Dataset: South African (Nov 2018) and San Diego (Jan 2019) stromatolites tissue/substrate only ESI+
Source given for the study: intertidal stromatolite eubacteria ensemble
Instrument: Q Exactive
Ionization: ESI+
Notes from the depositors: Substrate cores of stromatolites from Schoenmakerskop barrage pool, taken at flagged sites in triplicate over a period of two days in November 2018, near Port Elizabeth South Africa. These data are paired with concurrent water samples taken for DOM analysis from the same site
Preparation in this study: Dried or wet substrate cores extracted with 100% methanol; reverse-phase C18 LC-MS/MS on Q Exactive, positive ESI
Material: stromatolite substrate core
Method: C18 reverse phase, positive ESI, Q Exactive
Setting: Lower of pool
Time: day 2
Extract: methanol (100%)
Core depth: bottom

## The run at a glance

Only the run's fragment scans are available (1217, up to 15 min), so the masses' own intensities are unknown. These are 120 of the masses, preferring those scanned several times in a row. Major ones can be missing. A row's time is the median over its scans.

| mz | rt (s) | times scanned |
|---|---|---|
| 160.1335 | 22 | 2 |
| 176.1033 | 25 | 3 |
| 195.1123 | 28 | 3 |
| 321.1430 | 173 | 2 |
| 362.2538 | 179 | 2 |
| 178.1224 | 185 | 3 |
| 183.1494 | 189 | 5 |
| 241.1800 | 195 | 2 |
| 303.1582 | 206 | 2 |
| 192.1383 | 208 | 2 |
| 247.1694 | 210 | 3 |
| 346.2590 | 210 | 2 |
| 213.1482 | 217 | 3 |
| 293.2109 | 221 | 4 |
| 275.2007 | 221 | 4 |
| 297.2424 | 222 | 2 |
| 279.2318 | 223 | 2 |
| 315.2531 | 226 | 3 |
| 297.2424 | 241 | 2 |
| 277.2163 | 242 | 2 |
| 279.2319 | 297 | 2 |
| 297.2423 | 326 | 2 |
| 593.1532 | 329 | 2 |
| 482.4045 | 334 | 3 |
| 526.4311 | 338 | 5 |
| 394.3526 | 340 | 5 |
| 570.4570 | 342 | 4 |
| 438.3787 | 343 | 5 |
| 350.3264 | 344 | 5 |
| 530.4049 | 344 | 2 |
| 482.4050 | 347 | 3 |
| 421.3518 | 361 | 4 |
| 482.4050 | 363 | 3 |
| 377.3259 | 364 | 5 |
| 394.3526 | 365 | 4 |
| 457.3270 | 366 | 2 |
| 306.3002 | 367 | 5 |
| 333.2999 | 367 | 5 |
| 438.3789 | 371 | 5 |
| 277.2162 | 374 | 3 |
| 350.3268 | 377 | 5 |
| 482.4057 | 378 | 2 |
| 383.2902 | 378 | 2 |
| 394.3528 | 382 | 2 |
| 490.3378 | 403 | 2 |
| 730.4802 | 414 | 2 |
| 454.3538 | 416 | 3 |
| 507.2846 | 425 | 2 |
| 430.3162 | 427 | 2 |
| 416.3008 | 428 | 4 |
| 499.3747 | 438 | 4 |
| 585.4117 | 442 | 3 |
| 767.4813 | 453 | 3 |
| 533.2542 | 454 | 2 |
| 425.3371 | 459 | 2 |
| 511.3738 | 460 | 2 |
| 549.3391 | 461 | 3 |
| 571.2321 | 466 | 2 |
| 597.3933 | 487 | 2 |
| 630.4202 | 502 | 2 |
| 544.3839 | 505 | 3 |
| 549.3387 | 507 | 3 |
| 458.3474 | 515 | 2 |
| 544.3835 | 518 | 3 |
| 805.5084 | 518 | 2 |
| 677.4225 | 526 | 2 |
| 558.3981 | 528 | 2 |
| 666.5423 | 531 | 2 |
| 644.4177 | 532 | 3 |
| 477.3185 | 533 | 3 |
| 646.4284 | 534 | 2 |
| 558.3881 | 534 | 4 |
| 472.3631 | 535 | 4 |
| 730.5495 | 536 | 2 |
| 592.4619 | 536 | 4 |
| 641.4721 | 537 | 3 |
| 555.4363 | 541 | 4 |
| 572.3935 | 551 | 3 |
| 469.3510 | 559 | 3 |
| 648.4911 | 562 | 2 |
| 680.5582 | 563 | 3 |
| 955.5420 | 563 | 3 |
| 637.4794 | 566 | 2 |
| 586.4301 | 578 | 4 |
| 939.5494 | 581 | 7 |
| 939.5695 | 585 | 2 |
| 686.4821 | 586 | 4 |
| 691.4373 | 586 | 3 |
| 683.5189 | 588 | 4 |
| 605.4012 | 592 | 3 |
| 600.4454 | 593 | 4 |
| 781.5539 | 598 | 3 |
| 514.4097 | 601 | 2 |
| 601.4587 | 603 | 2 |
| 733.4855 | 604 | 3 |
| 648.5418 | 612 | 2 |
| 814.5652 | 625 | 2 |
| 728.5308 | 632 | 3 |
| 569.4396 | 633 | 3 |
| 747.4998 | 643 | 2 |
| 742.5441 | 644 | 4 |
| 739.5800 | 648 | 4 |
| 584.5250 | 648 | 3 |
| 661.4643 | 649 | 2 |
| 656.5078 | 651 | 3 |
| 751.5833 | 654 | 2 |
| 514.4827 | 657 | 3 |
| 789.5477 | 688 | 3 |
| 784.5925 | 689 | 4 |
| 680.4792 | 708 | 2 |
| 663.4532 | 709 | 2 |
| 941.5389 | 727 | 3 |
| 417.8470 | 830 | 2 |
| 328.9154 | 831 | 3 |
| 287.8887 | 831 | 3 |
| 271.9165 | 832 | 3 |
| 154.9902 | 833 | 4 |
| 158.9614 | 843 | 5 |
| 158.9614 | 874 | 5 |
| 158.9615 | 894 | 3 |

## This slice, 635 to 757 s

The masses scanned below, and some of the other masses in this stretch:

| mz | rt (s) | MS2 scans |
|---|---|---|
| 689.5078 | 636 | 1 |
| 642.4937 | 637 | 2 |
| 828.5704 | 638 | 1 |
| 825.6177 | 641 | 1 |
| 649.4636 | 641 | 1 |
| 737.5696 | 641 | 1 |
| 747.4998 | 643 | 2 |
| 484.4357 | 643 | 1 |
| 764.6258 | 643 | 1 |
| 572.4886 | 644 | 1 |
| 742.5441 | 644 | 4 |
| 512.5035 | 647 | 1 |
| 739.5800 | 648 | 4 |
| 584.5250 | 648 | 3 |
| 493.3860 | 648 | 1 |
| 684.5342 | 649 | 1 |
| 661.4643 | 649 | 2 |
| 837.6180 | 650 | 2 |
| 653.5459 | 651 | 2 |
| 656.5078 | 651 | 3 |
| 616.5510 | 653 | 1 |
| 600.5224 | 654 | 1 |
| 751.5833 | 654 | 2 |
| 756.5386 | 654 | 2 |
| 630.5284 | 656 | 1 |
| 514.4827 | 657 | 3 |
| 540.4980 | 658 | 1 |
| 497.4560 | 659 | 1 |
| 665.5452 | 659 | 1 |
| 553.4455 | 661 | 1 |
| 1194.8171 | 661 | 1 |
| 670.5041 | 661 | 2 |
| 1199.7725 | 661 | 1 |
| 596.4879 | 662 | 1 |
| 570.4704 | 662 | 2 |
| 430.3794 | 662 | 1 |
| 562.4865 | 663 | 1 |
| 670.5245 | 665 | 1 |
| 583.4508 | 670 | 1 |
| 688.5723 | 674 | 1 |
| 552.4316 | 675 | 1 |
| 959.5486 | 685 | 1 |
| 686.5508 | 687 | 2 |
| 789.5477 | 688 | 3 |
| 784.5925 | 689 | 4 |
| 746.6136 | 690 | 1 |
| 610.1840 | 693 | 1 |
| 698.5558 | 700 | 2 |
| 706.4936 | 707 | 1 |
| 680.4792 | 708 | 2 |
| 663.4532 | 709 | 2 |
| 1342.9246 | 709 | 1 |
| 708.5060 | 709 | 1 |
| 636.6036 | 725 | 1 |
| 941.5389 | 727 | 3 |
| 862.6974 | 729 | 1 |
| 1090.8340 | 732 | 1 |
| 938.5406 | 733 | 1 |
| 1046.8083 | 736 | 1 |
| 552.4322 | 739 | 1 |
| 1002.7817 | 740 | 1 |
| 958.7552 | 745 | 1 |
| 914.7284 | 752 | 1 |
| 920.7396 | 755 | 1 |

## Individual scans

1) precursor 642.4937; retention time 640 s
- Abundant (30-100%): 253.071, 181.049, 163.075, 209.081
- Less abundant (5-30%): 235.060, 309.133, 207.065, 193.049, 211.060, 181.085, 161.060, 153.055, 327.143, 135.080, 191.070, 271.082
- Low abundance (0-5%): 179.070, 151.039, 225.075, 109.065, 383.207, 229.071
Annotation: Low-mass fragments fit 153.055 C8H9O3+, 135.080 C9H11O+. No formula scored well. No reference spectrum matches.

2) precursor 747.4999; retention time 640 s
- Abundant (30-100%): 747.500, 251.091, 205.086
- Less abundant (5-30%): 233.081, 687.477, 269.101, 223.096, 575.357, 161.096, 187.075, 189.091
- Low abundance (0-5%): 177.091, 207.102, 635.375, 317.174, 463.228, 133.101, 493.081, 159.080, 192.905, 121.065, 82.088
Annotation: Precursor loses C2H4O2 to 687.477. Low-mass fragments fit 133.101 C10H13+. Candidate ion formulas, none certain: C41H72NaO10+, score 0.11. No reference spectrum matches.

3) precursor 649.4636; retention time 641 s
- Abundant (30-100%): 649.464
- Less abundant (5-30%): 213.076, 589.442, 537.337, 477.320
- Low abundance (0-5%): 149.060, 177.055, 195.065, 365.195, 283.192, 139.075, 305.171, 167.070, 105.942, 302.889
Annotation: Ion C36H66NaO8+, likely [M+Na]+ of C36H66O8; structure open. Class: Carboxylic acids and derivatives.
Peak assignments: 139.075 C8H11O2+; 149.060 C9H9O2+; 167.070 C9H11O3+; 177.055 C10H9O3+; 195.065 C10H11O4+; 213.076 C10H13O5+; 305.171 C16H26NaO4+; 365.195 C18H30NaO6+; 477.320 C26H46NaO6+; 537.337 C28H50NaO8+; 589.442 C34H62NaO6+ (C2H4O2 lost); 649.464 C36H66NaO8+ (precursor)

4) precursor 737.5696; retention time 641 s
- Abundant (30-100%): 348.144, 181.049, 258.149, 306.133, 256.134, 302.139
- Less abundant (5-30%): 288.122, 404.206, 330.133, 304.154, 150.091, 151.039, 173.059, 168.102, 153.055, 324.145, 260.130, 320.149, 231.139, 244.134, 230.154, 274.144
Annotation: Low-mass fragments fit 153.055 C8H9O3+, 150.091 C9H12NO+. No formula scored well. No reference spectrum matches.

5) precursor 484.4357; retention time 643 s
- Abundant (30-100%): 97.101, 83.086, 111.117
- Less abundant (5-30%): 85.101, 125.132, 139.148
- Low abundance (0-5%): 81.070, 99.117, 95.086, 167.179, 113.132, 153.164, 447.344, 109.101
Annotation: Ion formula probably C29H58NO4+.
Peak assignments: 81.070 C6H9+; 83.086 C6H11+; 85.101 C6H13+; 97.101 C7H13+; 111.117 C8H15+; 125.132 C9H17+; 139.148 C10H19+

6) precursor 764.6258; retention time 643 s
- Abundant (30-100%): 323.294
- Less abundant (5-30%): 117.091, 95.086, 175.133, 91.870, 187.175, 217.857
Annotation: Low-mass fragments fit 117.091 C6H13O2+, 95.086 C7H11+. No formula scored well. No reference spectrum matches.

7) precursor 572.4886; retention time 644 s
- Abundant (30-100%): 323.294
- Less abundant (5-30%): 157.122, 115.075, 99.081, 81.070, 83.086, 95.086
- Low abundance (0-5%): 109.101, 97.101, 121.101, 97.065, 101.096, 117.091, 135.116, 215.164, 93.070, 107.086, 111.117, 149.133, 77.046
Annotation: Ion C33H66NO6+, likely [M+NH4]+ of C33H62O6; structure open. Class: Fatty Acyls.
Peak assignments: 81.070 C6H9+; 83.086 C6H11+; 95.086 C7H11+; 99.081 C6H11O+; 115.075 C6H11O2+; 157.122 C9H17O2+; 323.294 C21H39O2+

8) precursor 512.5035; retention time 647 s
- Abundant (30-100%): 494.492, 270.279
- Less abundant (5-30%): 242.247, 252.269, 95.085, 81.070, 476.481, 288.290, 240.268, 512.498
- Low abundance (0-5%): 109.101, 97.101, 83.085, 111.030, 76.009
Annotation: Ion C32H66NO3+, likely [M+H]+ of C32H65NO3; structure open. Class: Sphingolipids.
Peak assignments: 81.070 C6H9+; 83.085 C6H11+; 95.085 C7H11+; 97.101 C7H13+; 109.101 C8H13+; 240.268 C16H34N+; 242.247 C15H32NO+; 252.269 C17H34N+; 270.279 C17H36NO+; 288.290 C17H38NO2+; 476.481 C32H62NO+ (2 H2O lost); 494.492 C32H64NO2+ (H2O lost); 512.498 C32H66NO3+ (precursor)

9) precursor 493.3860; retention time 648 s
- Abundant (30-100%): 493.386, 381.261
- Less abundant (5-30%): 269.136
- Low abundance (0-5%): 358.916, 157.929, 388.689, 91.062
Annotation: Ion formula probably C28H54NaO5+.
Peak assignments: 269.136 C12H22NaO5+; 381.261 C20H38NaO5+; 493.386 C28H54NaO5+ (precursor)

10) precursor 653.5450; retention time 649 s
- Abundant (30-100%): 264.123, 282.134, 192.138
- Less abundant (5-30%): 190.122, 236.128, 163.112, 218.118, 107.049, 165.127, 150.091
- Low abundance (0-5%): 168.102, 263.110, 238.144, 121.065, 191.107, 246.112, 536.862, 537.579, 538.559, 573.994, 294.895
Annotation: Low-mass fragments fit 165.127 C11H17O+, 163.112 C11H15O+, 150.091 C9H12NO+, 107.049 C7H7O+. Candidate ion formulas, none certain: C38H73N2O6+, score 0.22. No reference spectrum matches.

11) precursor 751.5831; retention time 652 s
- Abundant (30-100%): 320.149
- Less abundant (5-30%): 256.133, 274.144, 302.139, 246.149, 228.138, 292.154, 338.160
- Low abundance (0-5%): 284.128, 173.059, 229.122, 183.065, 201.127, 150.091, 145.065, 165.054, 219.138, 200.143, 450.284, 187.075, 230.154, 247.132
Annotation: Candidate ion formulas, none certain: C43H79N2O8+, score 0.63. Assuming C43H79N2O8+: assigned product ions: 338.160 C17H24NO6+, 320.149 C17H22NO5+, 302.139 C17H20NO4+, 292.154 C16H22NO4+, 284.128 C17H18NO3+, 274.144 C16H20NO3+, 256.133 C16H18NO2+, 246.149 C15H20NO2+, 228.138 C15H18NO+. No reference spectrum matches.

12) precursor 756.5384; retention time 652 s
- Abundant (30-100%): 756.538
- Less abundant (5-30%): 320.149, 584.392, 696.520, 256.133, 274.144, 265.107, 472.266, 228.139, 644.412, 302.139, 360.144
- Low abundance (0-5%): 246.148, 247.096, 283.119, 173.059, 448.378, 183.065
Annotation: Candidate ion formulas, none certain: C43H75NNaO8+, score 0.14. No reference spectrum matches.

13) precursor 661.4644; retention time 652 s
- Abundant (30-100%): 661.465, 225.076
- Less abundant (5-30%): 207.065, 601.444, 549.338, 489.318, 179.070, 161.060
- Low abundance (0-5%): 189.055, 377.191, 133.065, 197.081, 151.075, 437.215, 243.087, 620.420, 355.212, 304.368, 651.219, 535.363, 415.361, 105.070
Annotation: Ion C37H66NaO8+, likely [M+Na]+ of C37H66O8; structure open. Another ion of the same compound would help confirm this.
Peak assignments: 133.065 C9H9O+; 151.075 C9H11O2+; 161.060 C10H9O2+; 179.070 C10H11O3+; 189.055 C11H9O3+; 197.081 C10H13O4+; 207.065 C11H11O4+; 225.076 C11H13O5+; 243.087 C11H15O6+; 437.215 C21H34NaO8+; 489.318 C27H46NaO6+; 549.338 C29H50NaO8+; 601.444 C35H62NaO6+ (C2H4O2 lost); 661.465 C37H66NaO8+ (precursor)

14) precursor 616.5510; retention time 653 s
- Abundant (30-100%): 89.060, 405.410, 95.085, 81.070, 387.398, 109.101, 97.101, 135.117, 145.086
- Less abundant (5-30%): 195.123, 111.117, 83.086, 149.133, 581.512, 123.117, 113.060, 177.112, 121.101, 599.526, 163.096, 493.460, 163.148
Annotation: Precursor loses NH3 to 599.526, H2O + NH3 to 581.512. Candidate ion formulas, none certain: C36H74NO6+, score 0.86. Top candidate: [M+NH4]+ of C36H70O6. Assuming C36H74NO6+: fragment formulas: 599.526 C36H71O6+, 581.512 C36H69O5+, 195.123 C8H19O5+, 163.148 C12H19+, 163.096 C7H15O4+, 149.133 C11H17+, 145.086 C7H13O3+, 135.117 C10H15+, 123.117 C9H15+, 121.101 C9H13+, 113.060 C6H9O2+, 111.117 C8H15+, 109.101 C8H13+, 97.101 C7H13+, 95.085 C7H11+, 83.086 C6H11+, 81.070 C6H9+. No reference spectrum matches.

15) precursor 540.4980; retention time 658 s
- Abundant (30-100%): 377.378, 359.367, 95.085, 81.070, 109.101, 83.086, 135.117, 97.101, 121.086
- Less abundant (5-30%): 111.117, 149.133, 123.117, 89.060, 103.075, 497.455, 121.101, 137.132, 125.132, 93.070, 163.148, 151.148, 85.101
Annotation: Formula only (level 4): ion C33H66NO4+; adduct uncertain.
Peak assignments: 81.070 C6H9+; 83.086 C6H11+; 85.101 C6H13+; 93.070 C7H9+; 95.085 C7H11+; 97.101 C7H13+; 103.075 C5H11O2+; 109.101 C8H13+; 111.117 C8H15+; 121.086 C5H13O3+; 121.101 C9H13+; 123.117 C9H15+; 125.132 C9H17+; 135.117 C10H15+; 137.132 C10H17+; 149.133 C11H17+; 151.148 C11H19+; 163.148 C12H19+; 377.378 C26H49O+; 497.455 C31H61O4+ (C2H5N lost)

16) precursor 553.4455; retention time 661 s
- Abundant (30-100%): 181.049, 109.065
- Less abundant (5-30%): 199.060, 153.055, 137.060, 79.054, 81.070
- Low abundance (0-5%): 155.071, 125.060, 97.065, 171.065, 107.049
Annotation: Ion formula probably C33H61O6+.
Peak assignments: 79.054 C6H7+; 81.070 C6H9+; 109.065 C7H9O+; 137.060 C8H9O2+; 153.055 C8H9O3+; 181.049 C9H9O4+; 199.060 C9H11O5+

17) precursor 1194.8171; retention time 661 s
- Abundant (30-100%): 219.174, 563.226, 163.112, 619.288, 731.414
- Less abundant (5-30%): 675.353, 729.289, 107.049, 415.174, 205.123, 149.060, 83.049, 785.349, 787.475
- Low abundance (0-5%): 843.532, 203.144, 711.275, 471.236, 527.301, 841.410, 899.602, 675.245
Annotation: [M+NH4]+ of C73H108O12, probably Antioxidant 1010, CC(C)(C)c1cc(CCC(=O)OCC(COC(=O)CCc2cc(C(C)(C)C)c(O)c(C(C)(C)C)c2)(COC(=O)CCc2cc(C(C)(C)C)c(O)c(C(C)(C)C)c2)COC(=O)CCc2cc(C(C)(C)C)c(O)c(C(C)(C)C)c2)cc(C(C)(C)C)c1O.
Peak assignments: 83.049 C5H7O+; 107.049 C7H7O+ hydroxybenzyl; 149.060 C9H9O2+; 163.112 C11H15O+; 203.144 C14H19O+; 205.123 C13H17O2+; 219.174 C15H23O+ from *Cc1cc(C(C)(C)C)c(O)c(C(C)(C)C)c1; 415.174 C23H27O7+; 675.353 C40H51O9+; 729.289 C41H45O12+; 731.414 C44H59O9+; 787.475 C48H67O9+
Possible structures for C73H108O12 [M+NH4]+ (probability): 0.85 Antioxidant 1010, CC(C)(C)c1cc(CCC(=O)OCC(COC(=O)CCc2cc(C(C)(C)C)c(O)c(C(C)(C)C)c2)(COC(=O)CCc2cc(C(C)(C)C)c(O)c(C(C)(C)C)c2)COC(=O)CCc2cc(C(C)(C)C)c(O)c(C(C)(C)C)c2)cc(C(C)(C)C)c1O; 0.15 none of these

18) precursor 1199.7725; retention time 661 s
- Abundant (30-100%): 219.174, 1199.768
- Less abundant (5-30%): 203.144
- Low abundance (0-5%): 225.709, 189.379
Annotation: Comes out with scan 17, and together they fit one molecule, C73H108O12, as [M+NH4]+ there and [M+Na]+ here. C73H108O12, seen as [M+Na]+; assigned to Antioxidant 1010, CC(C)(C)c1cc(CCC(=O)OCC(COC(=O)CCc2cc(C(C)(C)C)c(O)c(C(C)(C)C)c2)(COC(=O)CCc2cc(C(C)(C)C)c(O)c(C(C)(C)C)c2)COC(=O)CCc2cc(C(C)(C)C)c(O)c(C(C)(C)C)c2)cc(C(C)(C)C)c1O.
Peak assignments: 203.144 C14H19O+; 219.174 C15H23O+ from *Cc1cc(C(C)(C)C)c(O)c(C(C)(C)C)c1; 1199.768 C73H108NaO12+ (precursor)
Possible structures for C73H108O12 [M+Na]+ (probability): 0.95 Antioxidant 1010, CC(C)(C)c1cc(CCC(=O)OCC(COC(=O)CCc2cc(C(C)(C)C)c(O)c(C(C)(C)C)c2)(COC(=O)CCc2cc(C(C)(C)C)c(O)c(C(C)(C)C)c2)COC(=O)CCc2cc(C(C)(C)C)c(O)c(C(C)(C)C)c2)cc(C(C)(C)C)c1O; 0.05 none of these

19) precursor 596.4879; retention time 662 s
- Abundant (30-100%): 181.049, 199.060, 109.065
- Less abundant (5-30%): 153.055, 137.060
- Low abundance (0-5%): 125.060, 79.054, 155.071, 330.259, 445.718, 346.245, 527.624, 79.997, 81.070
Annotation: Low-mass fragments fit 153.055 C8H9O3+, 109.065 C7H9O+. No formula scored well. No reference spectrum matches.

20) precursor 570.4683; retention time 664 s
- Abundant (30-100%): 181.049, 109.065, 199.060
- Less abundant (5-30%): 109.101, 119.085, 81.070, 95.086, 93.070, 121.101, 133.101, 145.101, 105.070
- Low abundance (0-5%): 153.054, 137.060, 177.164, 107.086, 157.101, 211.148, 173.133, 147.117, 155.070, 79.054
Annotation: Low-mass fragments fit 145.101 C11H13+, 133.101 C10H13+, 121.101 C9H13+, 119.085 C9H11+, 109.101 C8H13+, 109.065 C7H9O+, 105.070 C8H9+, 95.086 C7H11+, 93.070 C7H9+, 81.070 C6H9+. No formula scored well. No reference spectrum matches.

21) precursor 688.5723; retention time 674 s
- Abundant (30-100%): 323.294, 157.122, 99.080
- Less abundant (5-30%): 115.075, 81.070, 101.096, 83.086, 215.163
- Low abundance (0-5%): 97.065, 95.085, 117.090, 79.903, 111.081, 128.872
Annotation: The ion is best explained as C39H78NO8+.
Peak assignments: 81.070 C6H9+; 83.086 C6H11+; 97.065 C6H9O+; 99.080 C6H11O+; 101.096 C6H13O+; 115.075 C6H11O2+; 157.122 C9H17O2+; 323.294 C21H39O2+

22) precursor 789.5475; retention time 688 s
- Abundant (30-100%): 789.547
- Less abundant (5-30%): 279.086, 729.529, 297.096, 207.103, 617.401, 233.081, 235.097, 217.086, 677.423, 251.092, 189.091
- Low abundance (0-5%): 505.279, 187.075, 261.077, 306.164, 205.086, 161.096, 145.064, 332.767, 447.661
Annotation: Ion formula probably C44H78NaO10+.
Peak assignments: 145.064 C10H9O+; 161.096 C11H13O+; 187.075 C12H11O2+; 189.091 C12H13O2+; 205.086 C12H13O3+; 217.086 C13H13O3+; 233.081 C13H13O4+; 235.097 C13H15O4+; 251.092 C13H15O5+; 279.086 C14H15O6+; 297.096 C14H17O7+; 505.279 C26H42NaO8+; 617.401 C34H58NaO8+; 677.423 C36H62NaO10+; 789.547 C44H78NaO10+ (precursor)

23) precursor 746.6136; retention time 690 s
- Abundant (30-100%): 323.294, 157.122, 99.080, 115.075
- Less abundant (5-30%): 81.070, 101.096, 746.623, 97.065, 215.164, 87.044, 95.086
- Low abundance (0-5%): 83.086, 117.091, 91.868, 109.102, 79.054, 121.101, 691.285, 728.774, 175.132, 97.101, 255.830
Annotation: Candidate ion formulas, none certain: C42H84NO9+, score 0.82. Top candidate: [M+H]+ of C42H83NO9. Assuming C42H84NO9+: peaks explained: 323.294 C21H39O2+, 215.164 C12H23O3+, 157.122 C9H17O2+, 117.091 C6H13O2+, 115.075 C6H11O2+, 101.096 C6H13O+, 99.080 C6H11O+, 97.065 C6H9O+, 95.086 C7H11+, 87.044 C4H7O2+, 83.086 C6H11+, 81.070 C6H9+. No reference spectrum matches.

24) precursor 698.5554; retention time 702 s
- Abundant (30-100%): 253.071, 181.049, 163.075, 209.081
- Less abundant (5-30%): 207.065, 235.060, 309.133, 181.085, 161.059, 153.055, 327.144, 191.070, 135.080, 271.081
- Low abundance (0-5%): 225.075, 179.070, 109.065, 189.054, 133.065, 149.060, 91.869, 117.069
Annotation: Low-mass fragments fit 153.055 C8H9O3+, 135.080 C9H11O+. No formula scored well. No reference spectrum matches.

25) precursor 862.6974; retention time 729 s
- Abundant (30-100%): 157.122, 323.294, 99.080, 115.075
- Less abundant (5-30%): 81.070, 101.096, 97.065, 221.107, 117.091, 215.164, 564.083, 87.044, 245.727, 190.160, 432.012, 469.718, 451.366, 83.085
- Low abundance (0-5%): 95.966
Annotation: Low-mass fragments fit 157.122 C9H17O2+, 117.091 C6H13O2+, 115.075 C6H11O2+, 101.096 C6H13O+, 99.080 C6H11O+, 97.065 C6H9O+, 87.044 C4H7O2+, 83.085 C6H11+, 81.070 C6H9+. No formula scored well. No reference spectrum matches.

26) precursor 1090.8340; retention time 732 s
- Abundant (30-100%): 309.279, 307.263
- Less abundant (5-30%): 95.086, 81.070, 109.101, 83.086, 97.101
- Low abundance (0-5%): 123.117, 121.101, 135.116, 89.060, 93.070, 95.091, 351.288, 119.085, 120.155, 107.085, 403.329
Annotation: Ion formula probably C60H116NO15+.
Peak assignments: 81.070 C6H9+; 83.086 C6H11+; 95.086 C7H11+; 97.101 C7H13+; 109.101 C8H13+; 307.263 C20H35O2+; 309.279 C20H37O2+
Possible structures for C60H112O15 [M+NH4]+ (probability): 0.12 CCCCCC=CCC=CCCCCCCCC(=O)OCCOCCOCCOCCOCCOCCOCCOCCOCCOCCOCCOCCOC(=O)CCCCCCCC=CCCCCCCCC (in silico); 0.88 none of these

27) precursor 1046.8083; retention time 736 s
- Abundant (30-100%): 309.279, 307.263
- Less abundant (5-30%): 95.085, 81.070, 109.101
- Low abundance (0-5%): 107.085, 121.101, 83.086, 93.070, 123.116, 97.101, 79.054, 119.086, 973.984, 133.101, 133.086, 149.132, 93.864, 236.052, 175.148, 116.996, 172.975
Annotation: Low-mass fragments fit 109.101 C8H13+, 95.085 C7H11+, 81.070 C6H9+. No formula scored well. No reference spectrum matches.

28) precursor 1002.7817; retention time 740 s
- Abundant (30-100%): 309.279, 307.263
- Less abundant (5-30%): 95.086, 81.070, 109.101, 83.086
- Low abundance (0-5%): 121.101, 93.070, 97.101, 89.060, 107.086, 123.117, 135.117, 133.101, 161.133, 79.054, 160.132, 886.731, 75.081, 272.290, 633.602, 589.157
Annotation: Low-mass fragments fit 109.101 C8H13+, 95.086 C7H11+, 83.086 C6H11+, 81.070 C6H9+. No formula scored well. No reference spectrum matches.

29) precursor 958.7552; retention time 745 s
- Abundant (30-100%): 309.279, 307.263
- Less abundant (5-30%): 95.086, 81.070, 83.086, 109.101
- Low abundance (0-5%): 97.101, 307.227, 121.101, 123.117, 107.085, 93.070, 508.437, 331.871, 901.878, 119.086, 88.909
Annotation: Low-mass fragments fit 109.101 C8H13+, 95.086 C7H11+, 83.086 C6H11+, 81.070 C6H9+. No formula scored well. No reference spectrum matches.

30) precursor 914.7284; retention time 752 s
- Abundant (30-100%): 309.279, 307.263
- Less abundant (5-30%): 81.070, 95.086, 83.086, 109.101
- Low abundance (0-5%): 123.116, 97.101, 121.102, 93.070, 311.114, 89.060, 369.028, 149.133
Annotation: Low-mass fragments fit 109.101 C8H13+, 95.086 C7H11+, 83.086 C6H11+, 81.070 C6H9+. No formula scored well. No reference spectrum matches.

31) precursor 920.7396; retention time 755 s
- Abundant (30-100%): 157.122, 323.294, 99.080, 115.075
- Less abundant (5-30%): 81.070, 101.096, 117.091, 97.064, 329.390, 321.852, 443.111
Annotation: Low-mass fragments fit 157.122 C9H17O2+, 117.091 C6H13O2+, 115.075 C6H11O2+, 99.080 C6H11O+, 81.070 C6H9+. No formula scored well. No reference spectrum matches.

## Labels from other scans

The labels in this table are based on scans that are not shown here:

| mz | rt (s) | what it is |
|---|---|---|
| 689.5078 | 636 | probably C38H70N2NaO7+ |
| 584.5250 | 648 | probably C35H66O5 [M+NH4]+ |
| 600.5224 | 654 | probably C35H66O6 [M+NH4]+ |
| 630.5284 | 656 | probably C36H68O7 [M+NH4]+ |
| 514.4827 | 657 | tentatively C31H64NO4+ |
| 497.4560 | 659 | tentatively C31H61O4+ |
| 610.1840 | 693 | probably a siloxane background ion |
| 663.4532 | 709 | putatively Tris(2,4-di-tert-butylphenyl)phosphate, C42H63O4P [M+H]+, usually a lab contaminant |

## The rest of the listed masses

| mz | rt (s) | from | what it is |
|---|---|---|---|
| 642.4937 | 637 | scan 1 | unassigned |
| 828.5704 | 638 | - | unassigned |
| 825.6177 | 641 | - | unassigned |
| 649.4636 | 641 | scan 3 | probably C36H66O8 [M+Na]+ |
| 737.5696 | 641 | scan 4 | unassigned |
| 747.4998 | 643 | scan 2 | unassigned |
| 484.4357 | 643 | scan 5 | tentatively C29H58NO4+ |
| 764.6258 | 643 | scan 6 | unassigned |
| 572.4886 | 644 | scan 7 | probably C33H62O6 [M+NH4]+ |
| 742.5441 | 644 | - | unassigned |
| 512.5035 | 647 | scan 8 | probably C32H65NO3 [M+H]+ |
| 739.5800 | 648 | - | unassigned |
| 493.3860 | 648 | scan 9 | tentatively C28H54NaO5+ |
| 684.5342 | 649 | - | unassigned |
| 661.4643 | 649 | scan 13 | probably C37H66O8 [M+Na]+ |
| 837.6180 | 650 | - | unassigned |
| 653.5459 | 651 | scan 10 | unassigned |
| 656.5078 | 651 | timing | probably [M+NH4]+ of the molecule that gives 661.4643 (C37H66O8) |
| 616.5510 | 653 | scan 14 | unassigned |
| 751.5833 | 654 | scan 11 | unassigned |
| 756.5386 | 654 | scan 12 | unassigned |
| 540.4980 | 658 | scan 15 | C33H66NO4+ |
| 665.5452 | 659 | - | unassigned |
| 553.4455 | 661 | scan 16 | tentatively C33H61O6+ |
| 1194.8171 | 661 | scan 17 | likely Antioxidant 1010, C73H108O12 [M+NH4]+, usually a lab contaminant |
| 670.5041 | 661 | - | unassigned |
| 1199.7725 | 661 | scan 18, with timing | probably [M+Na]+ of the molecule that gives 1194.8171 (likely Antioxidant 1010), usually a lab contaminant |
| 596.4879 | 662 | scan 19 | unassigned |
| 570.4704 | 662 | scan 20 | unassigned |
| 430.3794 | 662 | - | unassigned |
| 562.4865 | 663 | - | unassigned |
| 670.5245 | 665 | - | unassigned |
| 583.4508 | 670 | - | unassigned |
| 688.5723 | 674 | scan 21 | C39H78NO8+ |
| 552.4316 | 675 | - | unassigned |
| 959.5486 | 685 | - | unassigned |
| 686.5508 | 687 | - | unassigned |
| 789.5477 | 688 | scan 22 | tentatively C44H78NaO10+ |
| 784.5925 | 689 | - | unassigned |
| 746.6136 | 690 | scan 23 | unassigned |
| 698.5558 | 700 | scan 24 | unassigned |
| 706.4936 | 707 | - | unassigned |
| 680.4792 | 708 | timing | probably [M+NH4]+ of the molecule that gives 663.4532 (putatively Tris(2,4-di-tert-butylphenyl)phosphate), usually a lab contaminant |
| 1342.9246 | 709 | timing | probably [2M+NH4]+ of the molecule that gives 663.4532 (putatively Tris(2,4-di-tert-butylphenyl)phosphate), usually a lab contaminant |
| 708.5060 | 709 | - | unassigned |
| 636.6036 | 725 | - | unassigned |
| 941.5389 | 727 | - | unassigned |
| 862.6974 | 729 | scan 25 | unassigned |
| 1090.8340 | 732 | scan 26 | tentatively C60H116NO15+ |
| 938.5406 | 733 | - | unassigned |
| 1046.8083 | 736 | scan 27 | unassigned |
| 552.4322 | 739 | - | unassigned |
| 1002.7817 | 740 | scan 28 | unassigned |
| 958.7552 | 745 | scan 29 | unassigned |
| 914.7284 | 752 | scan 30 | unassigned |
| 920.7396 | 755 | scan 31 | unassigned |

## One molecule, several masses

- At 649 s, 2 masses probably come from one molecule, C37H66O8: 661.4643 [M+Na]+ and 656.5078 [M+NH4]+.
- At 661 s, 2 masses probably come from one molecule, likely Antioxidant 1010 (C73H108O12), usually a lab contaminant: 1194.8171 [M+NH4]+ and 1199.7725 [M+Na]+.
- At 709 s, 3 masses probably come from one molecule, putatively Tris(2,4-di-tert-butylphenyl)phosphate (C42H63O4P), usually a lab contaminant: 663.4532 [M+H]+, 680.4792 [M+NH4]+ and 1342.9246 [2M+NH4]+.